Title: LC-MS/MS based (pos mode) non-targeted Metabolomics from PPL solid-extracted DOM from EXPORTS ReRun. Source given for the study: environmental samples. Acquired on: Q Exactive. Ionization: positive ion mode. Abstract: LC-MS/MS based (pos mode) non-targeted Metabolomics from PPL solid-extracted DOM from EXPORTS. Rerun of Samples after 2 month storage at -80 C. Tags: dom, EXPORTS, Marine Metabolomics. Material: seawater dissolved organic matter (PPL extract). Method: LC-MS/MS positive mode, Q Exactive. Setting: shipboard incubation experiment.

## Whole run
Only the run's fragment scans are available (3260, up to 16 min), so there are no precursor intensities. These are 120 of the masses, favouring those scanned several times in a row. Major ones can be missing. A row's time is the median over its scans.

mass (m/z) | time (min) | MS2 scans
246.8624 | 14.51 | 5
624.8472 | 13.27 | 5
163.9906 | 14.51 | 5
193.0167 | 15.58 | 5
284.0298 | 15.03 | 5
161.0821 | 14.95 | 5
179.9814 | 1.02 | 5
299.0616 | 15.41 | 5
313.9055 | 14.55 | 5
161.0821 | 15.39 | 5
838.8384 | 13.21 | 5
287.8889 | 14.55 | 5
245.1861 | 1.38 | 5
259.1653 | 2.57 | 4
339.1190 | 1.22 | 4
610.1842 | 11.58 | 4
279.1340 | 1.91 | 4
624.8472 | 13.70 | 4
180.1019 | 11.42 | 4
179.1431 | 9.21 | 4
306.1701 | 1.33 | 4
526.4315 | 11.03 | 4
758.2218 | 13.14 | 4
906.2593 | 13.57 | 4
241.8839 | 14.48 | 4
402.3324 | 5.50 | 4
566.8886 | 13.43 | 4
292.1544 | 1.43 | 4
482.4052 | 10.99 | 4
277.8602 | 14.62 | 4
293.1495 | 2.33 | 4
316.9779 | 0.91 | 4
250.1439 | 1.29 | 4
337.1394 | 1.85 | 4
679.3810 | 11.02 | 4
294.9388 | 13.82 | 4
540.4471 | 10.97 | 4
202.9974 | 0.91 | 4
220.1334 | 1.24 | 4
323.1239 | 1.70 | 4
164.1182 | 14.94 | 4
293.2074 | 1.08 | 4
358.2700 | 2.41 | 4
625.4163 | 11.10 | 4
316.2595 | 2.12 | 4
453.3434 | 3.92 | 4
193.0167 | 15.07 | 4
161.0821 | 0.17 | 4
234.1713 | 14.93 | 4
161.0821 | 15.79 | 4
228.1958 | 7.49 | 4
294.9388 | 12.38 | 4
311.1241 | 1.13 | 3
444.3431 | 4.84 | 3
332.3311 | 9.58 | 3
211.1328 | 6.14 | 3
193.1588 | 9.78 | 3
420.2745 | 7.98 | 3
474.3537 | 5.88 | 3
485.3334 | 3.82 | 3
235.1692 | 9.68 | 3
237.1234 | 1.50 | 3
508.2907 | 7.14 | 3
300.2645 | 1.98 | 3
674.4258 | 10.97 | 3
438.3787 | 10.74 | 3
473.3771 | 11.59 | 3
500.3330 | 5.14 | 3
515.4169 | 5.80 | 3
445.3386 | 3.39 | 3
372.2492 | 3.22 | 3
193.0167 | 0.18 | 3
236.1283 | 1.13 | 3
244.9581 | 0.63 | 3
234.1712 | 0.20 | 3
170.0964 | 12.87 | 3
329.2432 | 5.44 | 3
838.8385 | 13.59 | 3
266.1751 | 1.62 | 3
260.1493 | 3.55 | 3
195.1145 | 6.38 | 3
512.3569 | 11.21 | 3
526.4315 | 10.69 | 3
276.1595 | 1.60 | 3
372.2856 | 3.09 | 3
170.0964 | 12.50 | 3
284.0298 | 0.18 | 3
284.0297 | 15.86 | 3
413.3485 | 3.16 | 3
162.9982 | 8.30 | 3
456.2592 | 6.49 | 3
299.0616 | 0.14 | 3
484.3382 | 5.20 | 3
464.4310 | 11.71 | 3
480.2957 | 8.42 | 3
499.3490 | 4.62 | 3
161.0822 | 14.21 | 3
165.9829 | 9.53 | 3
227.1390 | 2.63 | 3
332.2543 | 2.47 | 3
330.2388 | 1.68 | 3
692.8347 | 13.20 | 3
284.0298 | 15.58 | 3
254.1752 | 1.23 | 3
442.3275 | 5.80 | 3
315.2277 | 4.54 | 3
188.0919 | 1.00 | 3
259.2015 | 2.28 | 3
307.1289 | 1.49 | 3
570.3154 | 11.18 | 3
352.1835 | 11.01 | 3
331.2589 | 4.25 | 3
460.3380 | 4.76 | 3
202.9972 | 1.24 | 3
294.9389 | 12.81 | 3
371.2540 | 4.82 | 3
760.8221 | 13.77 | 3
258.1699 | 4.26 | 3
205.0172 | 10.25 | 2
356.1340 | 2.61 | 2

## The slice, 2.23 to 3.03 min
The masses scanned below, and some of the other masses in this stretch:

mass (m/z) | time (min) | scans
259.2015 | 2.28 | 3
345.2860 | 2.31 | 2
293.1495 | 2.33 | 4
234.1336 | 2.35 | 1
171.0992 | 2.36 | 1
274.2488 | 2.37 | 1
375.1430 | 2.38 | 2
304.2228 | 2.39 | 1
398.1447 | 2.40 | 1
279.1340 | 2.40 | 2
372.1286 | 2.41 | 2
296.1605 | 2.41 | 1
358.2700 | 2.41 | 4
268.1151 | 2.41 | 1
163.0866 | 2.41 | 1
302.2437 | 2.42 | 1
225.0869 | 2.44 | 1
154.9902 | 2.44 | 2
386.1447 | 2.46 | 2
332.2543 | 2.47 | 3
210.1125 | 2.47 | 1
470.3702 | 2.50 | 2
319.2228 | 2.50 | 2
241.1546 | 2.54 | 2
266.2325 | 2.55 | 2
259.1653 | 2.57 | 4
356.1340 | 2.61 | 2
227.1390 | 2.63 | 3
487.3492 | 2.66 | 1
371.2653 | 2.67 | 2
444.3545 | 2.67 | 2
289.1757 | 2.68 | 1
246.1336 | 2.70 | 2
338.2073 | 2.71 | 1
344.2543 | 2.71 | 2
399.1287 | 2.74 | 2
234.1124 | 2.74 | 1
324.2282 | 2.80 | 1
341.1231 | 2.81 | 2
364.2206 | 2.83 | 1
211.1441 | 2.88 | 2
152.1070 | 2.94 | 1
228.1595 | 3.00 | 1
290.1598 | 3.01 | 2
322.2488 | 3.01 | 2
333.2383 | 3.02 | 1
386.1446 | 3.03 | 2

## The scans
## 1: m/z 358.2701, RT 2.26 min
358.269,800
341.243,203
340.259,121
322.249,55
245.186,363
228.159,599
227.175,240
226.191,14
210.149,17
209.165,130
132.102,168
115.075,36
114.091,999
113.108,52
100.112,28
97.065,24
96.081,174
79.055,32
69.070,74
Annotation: Likely 6-[6-(6-aminohexanoylamino)hexanoylamino]hexanoic acid, NCCCCCC(=O)NCCCCCC(=O)NCCCCCC(=O)O (C18H35N3O4, [M+H]+). Confidence 0.71.
Possible structures for C18H35N3O4 [M+H]+ (probability): 6-[6-(6-aminohexanoylamino)hexanoylamino]hexanoic acid, NCCCCCC(=O)NCCCCCC(=O)NCCCCCC(=O)O (71%) | other (29%)
Peaks: 69.070 = C5H9+ | 96.081 = C6H10N+ | 113.108 = C6H13N2+ | 114.091 = C6H12NO+ (piece *C(=O)CCCCCN) | 132.102 = C6H14NO2+ (piece *NCCCCCC(=O)O) | 209.165 = C12H21N2O+ | 227.175 = C12H23N2O2+ (piece *C(=O)CCCCCNC(=O)CCCCCN) | 228.159 = C12H22NO3+ (piece *CCCCCC(=O)NCCCCCC(=O)O) | 358.269 = precursor

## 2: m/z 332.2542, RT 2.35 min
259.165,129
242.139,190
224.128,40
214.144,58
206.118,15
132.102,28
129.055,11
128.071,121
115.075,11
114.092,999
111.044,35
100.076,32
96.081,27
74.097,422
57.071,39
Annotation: Ion formula probably C16H34N3O4+. Confidence 0.61.
Peaks: 74.097 = C4H12N+ | 114.092 = C6H12NO+ | 128.071 = C6H10NO2+ | 214.144 = C11H20NO3+ | 259.165 = C12H23N2O4+

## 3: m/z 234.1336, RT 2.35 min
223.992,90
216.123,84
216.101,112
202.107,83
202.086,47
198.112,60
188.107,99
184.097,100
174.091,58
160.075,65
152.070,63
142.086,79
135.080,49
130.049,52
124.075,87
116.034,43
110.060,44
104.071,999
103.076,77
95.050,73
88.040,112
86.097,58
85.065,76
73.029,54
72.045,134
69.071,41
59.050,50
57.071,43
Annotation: Tentatively Methyl pantothenate, COC(=O)CCNC(=O)C(O)C(C)(C)CO (C10H19NO5, [M+H]+). Confidence 0.61. Class: Carboxylic acids and derivatives.
Possible structures for C10H19NO5 [M+H]+ (probability): Methyl pantothenate, COC(=O)CCNC(=O)C(O)C(C)(C)CO (61%) | other (39%)
Peaks: 57.071 = C4H9+ | 59.050 = C3H7O+ | 69.071 = C5H9+ | 72.045 = C3H6NO+ | 73.029 = C3H5O2+ | 85.065 = C5H9O+ | 86.097 = C5H12N+ | 88.040 = C3H6NO2+ | 95.050 = C6H7O+ | 103.076 = C5H11O2+ | 104.071 = C4H10NO2+ | 110.060 = C6H8NO+ | 116.034 = C4H6NO3+ | 124.075 = C7H10NO+ | 130.049 = C5H8NO3+ | 135.080 = C9H11O+ | 142.086 = C7H12NO2+ | 184.097 = C9H14NO3+ | 198.112 = C10H16NO3+ | 216.123 = C10H18NO4+

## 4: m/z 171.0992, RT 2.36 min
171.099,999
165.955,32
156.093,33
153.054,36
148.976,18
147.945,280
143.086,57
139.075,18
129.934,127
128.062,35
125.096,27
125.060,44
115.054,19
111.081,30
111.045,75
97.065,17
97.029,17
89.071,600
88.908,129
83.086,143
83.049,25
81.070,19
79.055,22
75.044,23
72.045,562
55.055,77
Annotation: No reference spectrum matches. No confident formula. Small ions: 125.060 C7H9O2+, 111.045 C6H7O2+.

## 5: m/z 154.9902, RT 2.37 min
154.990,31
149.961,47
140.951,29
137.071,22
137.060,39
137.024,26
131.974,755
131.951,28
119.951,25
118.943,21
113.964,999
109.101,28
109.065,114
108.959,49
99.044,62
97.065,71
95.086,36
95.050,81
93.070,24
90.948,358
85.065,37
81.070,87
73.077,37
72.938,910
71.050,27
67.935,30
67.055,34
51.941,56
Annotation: Reads as inorganic or metal-containing ion. Confidence 0.80.

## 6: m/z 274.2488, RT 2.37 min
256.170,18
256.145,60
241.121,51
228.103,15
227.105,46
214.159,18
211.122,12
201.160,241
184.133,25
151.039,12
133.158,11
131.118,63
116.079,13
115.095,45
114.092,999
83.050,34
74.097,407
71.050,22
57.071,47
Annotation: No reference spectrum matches. Candidate ion formulas, none certain: C14H32N3O2+, score 0.52. The first would be C14H31N3O2 as [M+H]+. Under C14H32N3O2+: assigned ions: 201.160 C10H21N2O2+, 131.118 C6H15N2O+, 114.092 C6H12NO+, 74.097 C4H12N+, 57.071 C4H9+.

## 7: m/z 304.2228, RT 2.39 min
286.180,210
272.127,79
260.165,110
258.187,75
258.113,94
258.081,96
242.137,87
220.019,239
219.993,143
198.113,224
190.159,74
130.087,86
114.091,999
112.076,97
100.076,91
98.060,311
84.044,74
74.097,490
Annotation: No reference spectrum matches. No confident formula. Small ions: 130.087 C6H12NO2+, 114.091 C6H12NO+, 112.076 C6H10NO+, 100.076 C5H10NO+, 98.060 C5H8NO+, 84.044 C4H6NO+.

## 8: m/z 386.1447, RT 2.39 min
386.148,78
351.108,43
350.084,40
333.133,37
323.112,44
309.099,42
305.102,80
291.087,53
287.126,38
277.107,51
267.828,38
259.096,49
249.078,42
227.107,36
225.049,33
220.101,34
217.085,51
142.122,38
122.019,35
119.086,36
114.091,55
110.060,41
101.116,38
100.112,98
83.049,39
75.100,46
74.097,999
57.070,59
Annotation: Ion formula probably C17H24NO9+. This scan alone may not settle the call. Confidence 0.77.
Peaks: 57.070 = C4H9+ | 277.107 = C15H17O5+ | 291.087 = C15H15O6+ | 305.102 = C16H17O6+ | 309.099 = C15H17O7+ | 351.108 = C17H19O8+ | 386.148 = precursor

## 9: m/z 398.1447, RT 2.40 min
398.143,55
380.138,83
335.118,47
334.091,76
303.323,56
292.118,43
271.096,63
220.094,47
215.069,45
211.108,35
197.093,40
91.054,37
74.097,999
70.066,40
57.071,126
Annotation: Ion formula probably C18H24NO9+. This scan alone may not settle the call. Confidence 0.82.
Peaks: 57.071 = C4H9+ | 74.097 = C4H12N+ | 271.096 = C16H15O4+ | 292.118 = C15H18NO5+ | 398.143 = precursor

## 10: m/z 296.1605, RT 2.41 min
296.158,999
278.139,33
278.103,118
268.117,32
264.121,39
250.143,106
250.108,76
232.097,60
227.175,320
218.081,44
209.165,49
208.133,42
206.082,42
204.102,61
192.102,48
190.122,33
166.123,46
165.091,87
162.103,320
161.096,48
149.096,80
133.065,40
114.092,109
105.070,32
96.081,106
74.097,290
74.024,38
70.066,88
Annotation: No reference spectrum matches. No confident formula. Small ions: 166.123 C10H16NO+, 162.103 C9H12N3+, 149.096 C10H13O+, 114.092 C6H12NO+, 105.070 C8H9+, 96.081 C6H10N+, 74.097 C4H12N+, 70.066 C4H8N+. Possible markers: 70.066 (proline immonium).

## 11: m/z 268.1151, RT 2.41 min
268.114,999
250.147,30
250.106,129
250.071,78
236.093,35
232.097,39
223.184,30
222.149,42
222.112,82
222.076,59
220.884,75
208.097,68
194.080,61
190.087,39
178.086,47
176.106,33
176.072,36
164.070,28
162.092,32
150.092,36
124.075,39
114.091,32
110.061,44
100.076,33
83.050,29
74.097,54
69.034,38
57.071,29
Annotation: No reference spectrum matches. No confident formula. Precursor loses H2O to 250.106. Small ions: 100.076 C5H10NO+, 83.050 C5H7O+, 69.034 C4H5O+.

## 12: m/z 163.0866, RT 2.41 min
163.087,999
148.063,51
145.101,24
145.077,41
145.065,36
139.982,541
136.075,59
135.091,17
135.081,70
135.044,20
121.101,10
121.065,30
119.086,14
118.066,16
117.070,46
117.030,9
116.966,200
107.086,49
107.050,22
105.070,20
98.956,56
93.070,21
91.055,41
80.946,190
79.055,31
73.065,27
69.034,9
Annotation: Ion formula probably C9H11N2O+. Possibly formed in the source.

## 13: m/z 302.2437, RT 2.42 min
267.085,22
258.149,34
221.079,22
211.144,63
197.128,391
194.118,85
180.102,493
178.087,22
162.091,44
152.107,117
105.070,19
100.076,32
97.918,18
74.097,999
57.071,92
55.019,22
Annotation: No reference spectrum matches. No confident formula. Small ions: 152.107 C9H14NO+, 74.097 C4H12N+.

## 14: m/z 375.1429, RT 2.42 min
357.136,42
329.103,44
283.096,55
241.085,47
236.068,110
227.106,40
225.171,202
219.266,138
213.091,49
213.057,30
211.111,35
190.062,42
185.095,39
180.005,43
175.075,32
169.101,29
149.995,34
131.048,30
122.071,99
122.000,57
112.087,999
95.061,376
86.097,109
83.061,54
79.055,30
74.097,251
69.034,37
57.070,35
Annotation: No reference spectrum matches. Candidate ion formulas, none certain: C15H24ClN4O5+, score 0.09. Small ions: 122.071 C6H8N3+, 112.087 C5H10N3+, 95.061 C5H7N2+, 86.097 C5H12N+, 83.061 C4H7N2+, 74.097 C4H12N+.

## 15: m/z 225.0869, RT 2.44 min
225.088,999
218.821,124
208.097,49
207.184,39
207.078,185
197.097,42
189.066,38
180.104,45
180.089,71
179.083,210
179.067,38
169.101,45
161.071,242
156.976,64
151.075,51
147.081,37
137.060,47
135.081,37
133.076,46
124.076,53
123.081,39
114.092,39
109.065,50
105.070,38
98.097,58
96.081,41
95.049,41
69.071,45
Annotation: Composition C10H13N2O4+; not identified further.

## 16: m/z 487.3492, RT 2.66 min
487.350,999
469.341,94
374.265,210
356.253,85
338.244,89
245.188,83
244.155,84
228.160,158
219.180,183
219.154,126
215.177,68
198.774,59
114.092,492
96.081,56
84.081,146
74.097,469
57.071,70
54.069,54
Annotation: Ion C24H47N4O6+, likely [M+H]+ of C24H46N4O6; structure open. This scan alone may not settle the call. Confidence 0.90.
Peaks: 57.071 = C4H9+ | 74.097 = C4H12N+ | 84.081 = C5H10N+ | 96.081 = C6H10N+ | 114.092 = C6H12NO+ | 215.177 = C11H23N2O2+ | 228.160 = C12H22NO3+ | 244.155 = C12H22NO4+ | 338.244 = C18H32N3O3+ | 374.265 = C18H36N3O5+ | 487.350 = precursor

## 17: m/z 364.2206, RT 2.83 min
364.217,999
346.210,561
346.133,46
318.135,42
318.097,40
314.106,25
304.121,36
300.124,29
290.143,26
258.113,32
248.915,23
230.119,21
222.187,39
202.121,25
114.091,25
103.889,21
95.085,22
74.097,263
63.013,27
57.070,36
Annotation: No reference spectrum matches. No confident formula. Small ions: 74.097 C4H12N+, 57.070 C4H9+.

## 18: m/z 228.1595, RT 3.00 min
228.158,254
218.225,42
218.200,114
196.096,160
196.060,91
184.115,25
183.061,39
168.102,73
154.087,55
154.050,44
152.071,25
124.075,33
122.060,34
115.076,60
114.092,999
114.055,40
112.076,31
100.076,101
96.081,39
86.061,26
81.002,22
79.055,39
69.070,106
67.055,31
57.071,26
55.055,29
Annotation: Ion C12H22NO3+, likely [M+H]+ of C12H21NO3; structure open. Confidence 0.83.
Peaks: 69.070 = C5H9+ | 100.076 = C5H10NO+ | 114.055 = C5H8NO2+ | 114.092 = C6H12NO+ | 115.076 = C6H11O2+ | 154.087 = C8H12NO2+ | 168.102 = C9H14NO2+ | 228.158 = precursor

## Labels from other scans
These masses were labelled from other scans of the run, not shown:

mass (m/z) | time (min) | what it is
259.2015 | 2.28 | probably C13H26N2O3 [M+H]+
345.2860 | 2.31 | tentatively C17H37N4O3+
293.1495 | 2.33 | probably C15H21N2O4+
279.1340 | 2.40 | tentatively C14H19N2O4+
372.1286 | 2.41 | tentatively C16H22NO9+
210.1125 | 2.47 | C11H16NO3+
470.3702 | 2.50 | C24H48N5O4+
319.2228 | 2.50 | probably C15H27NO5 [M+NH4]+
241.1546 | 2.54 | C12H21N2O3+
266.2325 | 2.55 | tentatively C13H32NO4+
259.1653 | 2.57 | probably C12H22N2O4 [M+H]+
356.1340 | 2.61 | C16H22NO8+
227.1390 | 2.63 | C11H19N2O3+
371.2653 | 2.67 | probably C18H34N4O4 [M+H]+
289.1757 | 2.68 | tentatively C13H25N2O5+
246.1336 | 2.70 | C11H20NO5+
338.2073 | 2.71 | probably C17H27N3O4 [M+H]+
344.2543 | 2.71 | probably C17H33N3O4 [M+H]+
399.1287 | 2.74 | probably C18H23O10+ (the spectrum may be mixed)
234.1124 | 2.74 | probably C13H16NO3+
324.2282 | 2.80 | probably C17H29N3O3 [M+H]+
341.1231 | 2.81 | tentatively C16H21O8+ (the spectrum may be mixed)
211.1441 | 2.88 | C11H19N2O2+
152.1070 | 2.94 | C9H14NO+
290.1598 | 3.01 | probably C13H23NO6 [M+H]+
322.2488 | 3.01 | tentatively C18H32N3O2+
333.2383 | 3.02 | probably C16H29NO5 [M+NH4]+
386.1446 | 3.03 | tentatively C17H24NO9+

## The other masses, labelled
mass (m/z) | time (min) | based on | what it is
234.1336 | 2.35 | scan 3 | tentatively Methyl pantothenate, C10H19NO5 [M+H]+
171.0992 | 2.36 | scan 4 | unassigned
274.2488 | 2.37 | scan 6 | unassigned
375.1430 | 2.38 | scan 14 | unassigned
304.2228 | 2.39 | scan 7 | unassigned
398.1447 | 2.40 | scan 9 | tentatively C18H24NO9+
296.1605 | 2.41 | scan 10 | unassigned
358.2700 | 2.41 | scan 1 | likely 6-[6-(6-aminohexanoylamino)hexanoylamino]hexanoic acid, C18H35N3O4 [M+H]+, usually a lab contaminant
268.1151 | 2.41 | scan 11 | unassigned
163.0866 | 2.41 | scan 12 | tentatively C9H11N2O+
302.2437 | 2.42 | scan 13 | unassigned
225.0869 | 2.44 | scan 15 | probably C10H13N2O4+
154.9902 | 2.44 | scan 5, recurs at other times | probably an inorganic or metal-containing ion (perhaps background, or a peak's tail)
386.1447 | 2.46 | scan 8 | tentatively C17H24NO9+
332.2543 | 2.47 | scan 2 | tentatively C16H34N3O4+
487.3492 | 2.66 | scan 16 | probably C24H46N4O6 [M+H]+
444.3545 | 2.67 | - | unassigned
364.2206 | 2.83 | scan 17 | unassigned
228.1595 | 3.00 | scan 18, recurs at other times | probably C12H21NO3 [M+H]+ (perhaps background, or a peak's tail)